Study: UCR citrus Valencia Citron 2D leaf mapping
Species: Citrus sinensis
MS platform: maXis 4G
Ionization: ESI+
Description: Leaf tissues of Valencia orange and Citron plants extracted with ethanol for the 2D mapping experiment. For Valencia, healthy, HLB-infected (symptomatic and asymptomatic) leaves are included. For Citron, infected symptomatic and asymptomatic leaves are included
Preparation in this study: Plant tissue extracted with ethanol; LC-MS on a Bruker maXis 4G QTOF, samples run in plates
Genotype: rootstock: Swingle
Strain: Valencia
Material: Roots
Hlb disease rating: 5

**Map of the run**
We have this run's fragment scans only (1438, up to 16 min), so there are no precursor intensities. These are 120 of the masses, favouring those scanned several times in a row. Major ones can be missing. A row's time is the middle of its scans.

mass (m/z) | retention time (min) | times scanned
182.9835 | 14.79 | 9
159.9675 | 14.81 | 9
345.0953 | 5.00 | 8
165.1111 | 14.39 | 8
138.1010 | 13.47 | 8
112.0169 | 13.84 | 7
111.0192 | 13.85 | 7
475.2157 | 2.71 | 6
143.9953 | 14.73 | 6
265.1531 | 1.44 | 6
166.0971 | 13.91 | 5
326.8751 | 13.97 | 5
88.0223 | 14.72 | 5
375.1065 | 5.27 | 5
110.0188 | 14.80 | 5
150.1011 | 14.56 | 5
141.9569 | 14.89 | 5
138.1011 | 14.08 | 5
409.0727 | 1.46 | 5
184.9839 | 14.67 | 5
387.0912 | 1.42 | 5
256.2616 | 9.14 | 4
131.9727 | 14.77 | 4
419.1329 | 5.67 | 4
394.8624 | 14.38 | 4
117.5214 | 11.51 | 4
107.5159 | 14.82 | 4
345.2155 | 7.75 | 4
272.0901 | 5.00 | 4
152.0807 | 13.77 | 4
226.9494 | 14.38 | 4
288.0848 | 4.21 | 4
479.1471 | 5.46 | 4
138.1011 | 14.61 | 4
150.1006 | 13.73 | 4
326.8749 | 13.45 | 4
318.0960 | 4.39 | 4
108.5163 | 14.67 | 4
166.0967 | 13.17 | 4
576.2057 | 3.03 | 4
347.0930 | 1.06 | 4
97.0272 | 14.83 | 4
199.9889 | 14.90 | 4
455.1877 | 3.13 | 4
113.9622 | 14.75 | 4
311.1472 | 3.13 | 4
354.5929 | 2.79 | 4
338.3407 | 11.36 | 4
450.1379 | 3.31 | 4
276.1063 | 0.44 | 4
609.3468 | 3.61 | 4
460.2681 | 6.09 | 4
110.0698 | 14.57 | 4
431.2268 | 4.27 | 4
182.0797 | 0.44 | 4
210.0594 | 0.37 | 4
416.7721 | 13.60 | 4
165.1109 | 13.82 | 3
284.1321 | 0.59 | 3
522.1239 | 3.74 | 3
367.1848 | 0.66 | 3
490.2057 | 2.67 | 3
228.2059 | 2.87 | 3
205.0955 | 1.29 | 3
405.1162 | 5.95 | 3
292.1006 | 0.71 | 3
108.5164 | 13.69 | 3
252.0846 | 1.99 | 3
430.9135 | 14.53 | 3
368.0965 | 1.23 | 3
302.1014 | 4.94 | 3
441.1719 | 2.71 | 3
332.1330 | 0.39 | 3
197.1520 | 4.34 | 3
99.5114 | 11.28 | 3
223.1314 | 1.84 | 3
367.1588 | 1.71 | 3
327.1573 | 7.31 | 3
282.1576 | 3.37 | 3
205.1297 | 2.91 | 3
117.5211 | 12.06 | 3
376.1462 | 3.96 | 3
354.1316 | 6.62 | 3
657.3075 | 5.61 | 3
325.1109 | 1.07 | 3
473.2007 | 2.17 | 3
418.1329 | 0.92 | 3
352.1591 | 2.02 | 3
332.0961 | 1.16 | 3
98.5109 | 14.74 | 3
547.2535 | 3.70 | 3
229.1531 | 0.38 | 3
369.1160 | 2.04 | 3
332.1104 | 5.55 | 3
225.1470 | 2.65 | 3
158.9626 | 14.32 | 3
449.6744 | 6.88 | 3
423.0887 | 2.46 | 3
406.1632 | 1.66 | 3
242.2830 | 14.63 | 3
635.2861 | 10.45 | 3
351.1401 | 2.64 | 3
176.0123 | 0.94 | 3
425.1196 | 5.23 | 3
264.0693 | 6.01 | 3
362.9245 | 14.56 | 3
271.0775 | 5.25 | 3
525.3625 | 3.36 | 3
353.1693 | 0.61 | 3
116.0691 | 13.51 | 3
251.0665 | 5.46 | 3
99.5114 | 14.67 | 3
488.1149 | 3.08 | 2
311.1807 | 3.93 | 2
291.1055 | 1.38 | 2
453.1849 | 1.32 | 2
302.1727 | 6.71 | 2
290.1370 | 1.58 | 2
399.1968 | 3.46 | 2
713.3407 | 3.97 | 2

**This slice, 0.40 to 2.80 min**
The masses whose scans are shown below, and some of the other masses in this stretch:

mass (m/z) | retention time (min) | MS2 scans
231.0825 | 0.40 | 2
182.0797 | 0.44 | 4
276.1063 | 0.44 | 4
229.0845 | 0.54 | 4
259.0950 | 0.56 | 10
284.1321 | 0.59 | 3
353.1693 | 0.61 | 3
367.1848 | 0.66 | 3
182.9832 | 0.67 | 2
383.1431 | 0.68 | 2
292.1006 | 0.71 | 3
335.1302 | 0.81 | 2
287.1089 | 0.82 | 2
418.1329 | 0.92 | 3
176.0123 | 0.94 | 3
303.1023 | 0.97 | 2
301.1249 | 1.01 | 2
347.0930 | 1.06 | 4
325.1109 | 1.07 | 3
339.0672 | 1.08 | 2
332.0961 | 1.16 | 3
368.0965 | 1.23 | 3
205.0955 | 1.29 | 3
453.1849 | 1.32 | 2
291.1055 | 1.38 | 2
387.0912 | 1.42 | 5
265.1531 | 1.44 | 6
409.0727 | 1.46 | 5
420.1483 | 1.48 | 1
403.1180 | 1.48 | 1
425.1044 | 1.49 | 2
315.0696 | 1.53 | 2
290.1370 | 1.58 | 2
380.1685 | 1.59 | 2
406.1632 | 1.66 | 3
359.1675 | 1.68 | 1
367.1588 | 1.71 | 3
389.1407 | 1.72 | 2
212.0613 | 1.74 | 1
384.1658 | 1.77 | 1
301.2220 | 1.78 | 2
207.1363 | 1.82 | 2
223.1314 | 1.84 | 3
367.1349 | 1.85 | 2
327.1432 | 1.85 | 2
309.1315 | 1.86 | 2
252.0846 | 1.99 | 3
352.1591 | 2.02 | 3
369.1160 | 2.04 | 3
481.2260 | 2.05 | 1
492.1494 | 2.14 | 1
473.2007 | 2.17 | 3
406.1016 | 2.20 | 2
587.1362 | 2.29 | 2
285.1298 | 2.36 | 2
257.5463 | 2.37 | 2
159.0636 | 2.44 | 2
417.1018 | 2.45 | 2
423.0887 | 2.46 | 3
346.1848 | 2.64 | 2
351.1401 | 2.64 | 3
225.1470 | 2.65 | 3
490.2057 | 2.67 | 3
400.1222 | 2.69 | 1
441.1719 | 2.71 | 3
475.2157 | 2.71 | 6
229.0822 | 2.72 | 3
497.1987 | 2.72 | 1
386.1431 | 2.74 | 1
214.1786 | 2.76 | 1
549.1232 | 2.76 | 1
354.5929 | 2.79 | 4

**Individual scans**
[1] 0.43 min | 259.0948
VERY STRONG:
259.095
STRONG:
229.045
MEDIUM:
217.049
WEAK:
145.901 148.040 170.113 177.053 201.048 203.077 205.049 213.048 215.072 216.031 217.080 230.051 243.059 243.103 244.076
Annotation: Tentative composition C13H16NaO4+.

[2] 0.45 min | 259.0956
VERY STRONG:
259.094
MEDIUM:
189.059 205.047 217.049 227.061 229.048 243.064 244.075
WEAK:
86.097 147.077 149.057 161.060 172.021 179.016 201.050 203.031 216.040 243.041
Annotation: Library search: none. Formula: undetermined. Losses from the precursor: C3H6 to 217.049. By mass alone: 86.097 C5H12N+.

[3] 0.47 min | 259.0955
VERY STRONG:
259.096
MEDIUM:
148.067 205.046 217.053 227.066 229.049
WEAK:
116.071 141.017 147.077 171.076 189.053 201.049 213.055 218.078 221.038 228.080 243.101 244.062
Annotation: Tentative composition C15H15O4+. This scan alone may not settle the call.

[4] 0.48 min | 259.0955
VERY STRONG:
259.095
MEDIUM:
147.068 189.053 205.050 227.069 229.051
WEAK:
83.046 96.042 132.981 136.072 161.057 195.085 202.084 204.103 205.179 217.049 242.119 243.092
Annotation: Tentative composition C15H15O4+.

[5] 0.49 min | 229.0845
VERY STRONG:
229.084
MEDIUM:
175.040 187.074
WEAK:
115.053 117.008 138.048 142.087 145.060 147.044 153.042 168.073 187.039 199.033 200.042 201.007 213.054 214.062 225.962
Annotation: Tentative composition C14H13O3+.

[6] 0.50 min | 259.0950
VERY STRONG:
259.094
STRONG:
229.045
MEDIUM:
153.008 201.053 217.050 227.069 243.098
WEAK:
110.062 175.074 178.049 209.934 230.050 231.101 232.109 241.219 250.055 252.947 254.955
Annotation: Composition C15H15O4+; not identified further. This scan alone may not settle the call.

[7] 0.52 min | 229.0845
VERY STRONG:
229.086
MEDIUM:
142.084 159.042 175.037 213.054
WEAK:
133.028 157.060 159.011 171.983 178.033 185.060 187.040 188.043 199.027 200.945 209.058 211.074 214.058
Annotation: Tentative composition C14H13O3+.

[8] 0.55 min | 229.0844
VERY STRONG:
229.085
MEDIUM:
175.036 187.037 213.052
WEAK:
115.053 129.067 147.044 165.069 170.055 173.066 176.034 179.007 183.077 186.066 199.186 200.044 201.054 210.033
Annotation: Composition C14H13O3+; not identified further. This scan alone may not settle the call.

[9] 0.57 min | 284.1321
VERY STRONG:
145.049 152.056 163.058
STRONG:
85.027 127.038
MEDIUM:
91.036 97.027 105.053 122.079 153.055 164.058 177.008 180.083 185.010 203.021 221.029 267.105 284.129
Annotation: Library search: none. Formula: undetermined. Losses from the precursor: NH3 to 267.105. By mass alone: 105.053 C4H9O3+.

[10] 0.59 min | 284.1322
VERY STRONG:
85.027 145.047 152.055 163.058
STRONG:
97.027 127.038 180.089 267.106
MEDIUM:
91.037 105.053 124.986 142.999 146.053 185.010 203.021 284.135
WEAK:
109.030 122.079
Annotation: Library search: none. Formula: undetermined. Losses from the precursor: NH3 to 267.106.

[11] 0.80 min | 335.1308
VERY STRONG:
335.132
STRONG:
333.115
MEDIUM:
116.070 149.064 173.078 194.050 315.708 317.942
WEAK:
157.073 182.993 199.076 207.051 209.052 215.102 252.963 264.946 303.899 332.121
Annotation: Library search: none. Formula: undetermined. Losses from the precursor: C6H10O5 to 173.078. By mass alone: 116.070 C5H10NO2+.

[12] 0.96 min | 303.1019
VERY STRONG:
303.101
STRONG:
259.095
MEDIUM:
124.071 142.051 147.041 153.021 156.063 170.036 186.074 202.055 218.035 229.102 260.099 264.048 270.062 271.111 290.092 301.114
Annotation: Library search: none. Formula: undetermined. Losses from the precursor: C2H2O3 to 229.102.

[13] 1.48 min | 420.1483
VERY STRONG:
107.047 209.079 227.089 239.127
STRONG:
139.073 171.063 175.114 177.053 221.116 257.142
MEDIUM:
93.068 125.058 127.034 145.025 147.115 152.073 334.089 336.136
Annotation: Composition C17H26NO11+; not identified further. This scan alone may not settle the call.
Assigned peaks:
239.127 C13H19O4+
227.089 C11H15O5+
221.116 C13H17O3+
209.079 C11H13O4+
93.068 C7H9+

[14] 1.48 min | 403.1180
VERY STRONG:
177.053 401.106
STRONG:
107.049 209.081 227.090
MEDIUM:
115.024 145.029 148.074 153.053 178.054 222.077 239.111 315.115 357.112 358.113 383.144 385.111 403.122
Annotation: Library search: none. Formula: undetermined. Losses from the precursor: CH2O2 to 357.112.

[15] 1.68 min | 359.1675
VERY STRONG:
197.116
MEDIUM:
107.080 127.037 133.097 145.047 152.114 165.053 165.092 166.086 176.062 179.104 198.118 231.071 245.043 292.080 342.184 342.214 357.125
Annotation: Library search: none. Formula: undetermined. Losses from the precursor: C6H10O5 to 197.116, C6H12O6 to 179.104.

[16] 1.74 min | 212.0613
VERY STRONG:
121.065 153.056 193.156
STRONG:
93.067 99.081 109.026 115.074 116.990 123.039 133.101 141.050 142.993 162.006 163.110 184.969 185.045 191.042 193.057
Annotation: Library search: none. Formula: undetermined.

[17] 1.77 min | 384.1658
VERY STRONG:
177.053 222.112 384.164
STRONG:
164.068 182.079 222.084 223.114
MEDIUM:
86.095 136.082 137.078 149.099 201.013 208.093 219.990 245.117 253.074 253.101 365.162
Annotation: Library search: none. Formula: undetermined. Losses from the precursor: C6H10O5 to 222.112. By mass alone: 86.095 C5H12N+.

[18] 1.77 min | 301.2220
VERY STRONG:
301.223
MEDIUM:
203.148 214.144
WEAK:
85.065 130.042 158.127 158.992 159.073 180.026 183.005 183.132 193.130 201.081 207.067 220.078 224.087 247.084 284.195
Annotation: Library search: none. Formula: undetermined. Losses from the precursor: NH3 to 284.195.

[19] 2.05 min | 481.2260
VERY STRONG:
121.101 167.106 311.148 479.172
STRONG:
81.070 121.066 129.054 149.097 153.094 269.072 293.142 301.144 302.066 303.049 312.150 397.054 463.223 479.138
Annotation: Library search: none. Formula: undetermined. By mass alone: 149.097 C10H13O+, 121.101 C9H13+, 81.070 C6H9+.

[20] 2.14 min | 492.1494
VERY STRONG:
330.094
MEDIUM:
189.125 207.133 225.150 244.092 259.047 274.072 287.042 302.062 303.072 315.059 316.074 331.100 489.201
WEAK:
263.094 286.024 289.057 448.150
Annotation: Tentative composition C23H26NO11+.
Assigned peaks:
303.072 C12H15O9+
289.057 C11H13O9+
274.072 C14H12NO5+
225.150 C13H21O3+

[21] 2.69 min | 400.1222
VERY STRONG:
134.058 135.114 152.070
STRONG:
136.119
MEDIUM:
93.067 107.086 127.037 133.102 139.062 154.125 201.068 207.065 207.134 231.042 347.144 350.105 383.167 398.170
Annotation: Tentative composition C17H22NO10+. This ion alone may not settle the call.
Assigned peaks:
350.105 C13H20NO10+ (C4H2 lost)
207.065 C11H11O4+
201.068 C16H9+
152.070 C8H10NO2+
134.058 C8H8NO+
133.102 C10H13+
107.086 C8H11+

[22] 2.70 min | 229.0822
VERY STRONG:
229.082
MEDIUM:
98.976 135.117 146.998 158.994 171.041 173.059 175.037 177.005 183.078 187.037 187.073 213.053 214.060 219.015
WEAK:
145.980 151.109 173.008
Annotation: Tentative composition C12H14NaO3+. This scan alone may not settle the call.

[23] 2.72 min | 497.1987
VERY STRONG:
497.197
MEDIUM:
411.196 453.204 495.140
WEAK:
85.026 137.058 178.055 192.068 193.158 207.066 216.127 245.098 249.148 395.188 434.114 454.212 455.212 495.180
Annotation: Composition C22H34NaO11+; not identified further. This ion alone may not settle the call.

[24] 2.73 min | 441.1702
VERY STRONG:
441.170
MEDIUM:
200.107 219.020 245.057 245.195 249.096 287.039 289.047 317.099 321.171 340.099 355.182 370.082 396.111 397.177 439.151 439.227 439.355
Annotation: Tentative composition C19H30NaO10+. This scan alone may not settle the call.

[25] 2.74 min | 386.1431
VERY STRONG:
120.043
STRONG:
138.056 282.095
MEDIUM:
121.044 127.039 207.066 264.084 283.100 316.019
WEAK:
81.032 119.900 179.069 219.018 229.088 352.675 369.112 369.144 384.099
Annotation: Likely formula C17H23NO9 ([M+H]+, ion C17H24NO9+).
Assigned peaks:
207.066 C11H11O4+
138.056 C7H8NO2+
127.039 C6H7O3+
120.043 C7H6NO+

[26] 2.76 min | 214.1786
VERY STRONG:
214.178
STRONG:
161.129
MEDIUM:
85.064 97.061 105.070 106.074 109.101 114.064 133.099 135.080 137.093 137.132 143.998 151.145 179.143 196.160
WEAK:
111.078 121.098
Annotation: Composition C12H24NO2+; not identified further. This scan alone may not settle the call.

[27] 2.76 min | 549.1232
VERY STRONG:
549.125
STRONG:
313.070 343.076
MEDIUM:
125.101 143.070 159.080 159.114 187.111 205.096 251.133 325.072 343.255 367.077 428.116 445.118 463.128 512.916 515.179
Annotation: Tentative composition C25H25O14+. This scan alone may not settle the call.

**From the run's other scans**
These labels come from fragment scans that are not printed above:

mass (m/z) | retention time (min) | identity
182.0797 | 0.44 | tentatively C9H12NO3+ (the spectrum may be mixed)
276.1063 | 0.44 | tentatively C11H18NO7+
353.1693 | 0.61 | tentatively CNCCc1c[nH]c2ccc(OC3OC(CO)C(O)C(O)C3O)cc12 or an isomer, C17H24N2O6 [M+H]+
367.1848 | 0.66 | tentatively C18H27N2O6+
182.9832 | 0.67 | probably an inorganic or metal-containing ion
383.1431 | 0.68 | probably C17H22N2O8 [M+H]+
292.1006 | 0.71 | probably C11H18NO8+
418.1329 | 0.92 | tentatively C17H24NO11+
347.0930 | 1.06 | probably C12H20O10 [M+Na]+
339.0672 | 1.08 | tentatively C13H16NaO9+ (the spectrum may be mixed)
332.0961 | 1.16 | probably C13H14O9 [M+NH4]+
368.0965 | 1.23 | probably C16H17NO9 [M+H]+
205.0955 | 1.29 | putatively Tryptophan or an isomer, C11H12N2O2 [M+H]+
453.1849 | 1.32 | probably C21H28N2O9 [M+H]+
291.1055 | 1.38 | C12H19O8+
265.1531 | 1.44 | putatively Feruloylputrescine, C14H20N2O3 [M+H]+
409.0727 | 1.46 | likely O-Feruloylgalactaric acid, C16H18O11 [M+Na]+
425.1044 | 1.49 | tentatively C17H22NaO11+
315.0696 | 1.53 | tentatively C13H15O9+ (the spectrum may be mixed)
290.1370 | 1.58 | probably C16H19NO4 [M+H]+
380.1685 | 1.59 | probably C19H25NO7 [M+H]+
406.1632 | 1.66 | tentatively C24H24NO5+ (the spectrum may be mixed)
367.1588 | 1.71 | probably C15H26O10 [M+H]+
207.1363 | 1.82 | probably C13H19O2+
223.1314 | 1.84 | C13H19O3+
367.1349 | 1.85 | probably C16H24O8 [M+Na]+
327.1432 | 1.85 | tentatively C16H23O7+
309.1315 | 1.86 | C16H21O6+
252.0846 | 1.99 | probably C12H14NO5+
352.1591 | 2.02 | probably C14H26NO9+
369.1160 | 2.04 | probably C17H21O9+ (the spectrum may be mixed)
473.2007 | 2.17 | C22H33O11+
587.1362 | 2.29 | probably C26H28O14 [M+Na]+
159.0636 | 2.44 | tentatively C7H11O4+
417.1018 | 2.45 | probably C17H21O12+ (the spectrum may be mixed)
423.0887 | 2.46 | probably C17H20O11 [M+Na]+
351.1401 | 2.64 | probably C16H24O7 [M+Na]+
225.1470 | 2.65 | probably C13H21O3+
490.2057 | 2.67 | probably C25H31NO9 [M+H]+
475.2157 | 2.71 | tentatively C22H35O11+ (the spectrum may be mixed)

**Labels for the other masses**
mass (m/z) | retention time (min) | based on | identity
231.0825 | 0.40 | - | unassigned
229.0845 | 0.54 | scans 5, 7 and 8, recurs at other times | tentatively C14H13O3+ (perhaps background, or a peak's tail)
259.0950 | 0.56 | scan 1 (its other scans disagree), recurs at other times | tentatively C13H16NaO4+ (perhaps background, or a peak's tail)
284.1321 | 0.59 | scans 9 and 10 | unassigned
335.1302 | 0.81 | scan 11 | unassigned
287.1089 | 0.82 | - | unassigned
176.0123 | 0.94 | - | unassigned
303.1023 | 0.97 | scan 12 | unassigned
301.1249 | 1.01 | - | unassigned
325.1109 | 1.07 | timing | probably [M+H]+ of the molecule that gives 347.0930 (C12H20O10)
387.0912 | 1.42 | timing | probably [M+H]+ of the molecule that gives 409.0727 (likely O-Feruloylgalactaric acid)
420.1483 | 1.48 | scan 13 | probably C17H26NO11+
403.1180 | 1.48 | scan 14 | unassigned
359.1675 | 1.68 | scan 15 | unassigned
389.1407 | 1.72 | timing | probably [M+Na]+ of the molecule that gives 367.1588 (C15H26O10)
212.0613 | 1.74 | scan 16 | unassigned
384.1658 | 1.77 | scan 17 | unassigned
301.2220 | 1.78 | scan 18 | unassigned
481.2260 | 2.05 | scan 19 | unassigned
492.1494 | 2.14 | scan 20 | tentatively C23H26NO11+
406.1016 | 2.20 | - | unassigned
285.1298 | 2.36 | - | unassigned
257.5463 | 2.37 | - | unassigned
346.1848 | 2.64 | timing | probably [M+NH4]+ of the molecule that gives 351.1401 (C16H24O7)
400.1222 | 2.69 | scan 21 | tentatively C17H22NO10+
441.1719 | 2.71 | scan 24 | tentatively C19H30NaO10+
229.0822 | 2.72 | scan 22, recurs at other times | tentatively C12H14NaO3+ (perhaps background, or a peak's tail)
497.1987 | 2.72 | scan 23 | probably C22H34NaO11+
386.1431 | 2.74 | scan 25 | probably C17H23NO9 [M+H]+
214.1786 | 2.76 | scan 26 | probably C12H24NO2+
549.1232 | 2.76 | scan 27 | tentatively C25H25O14+
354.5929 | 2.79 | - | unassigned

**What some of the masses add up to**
- At 1.06 min, 2 masses probably come from one molecule, C12H20O10: 347.0930 [M+Na]+ and 325.1109 [M+H]+.
- At 1.46 min, 2 masses probably come from one molecule, likely O-Feruloylgalactaric acid (C16H18O11): 409.0727 [M+Na]+ and 387.0912 [M+H]+.
- At 1.71 min, 2 masses probably come from one molecule, C15H26O10: 367.1588 [M+H]+ and 389.1407 [M+Na]+.
- At 2.64 min, 2 masses probably come from one molecule, C16H24O7: 351.1401 [M+Na]+ and 346.1848 [M+NH4]+.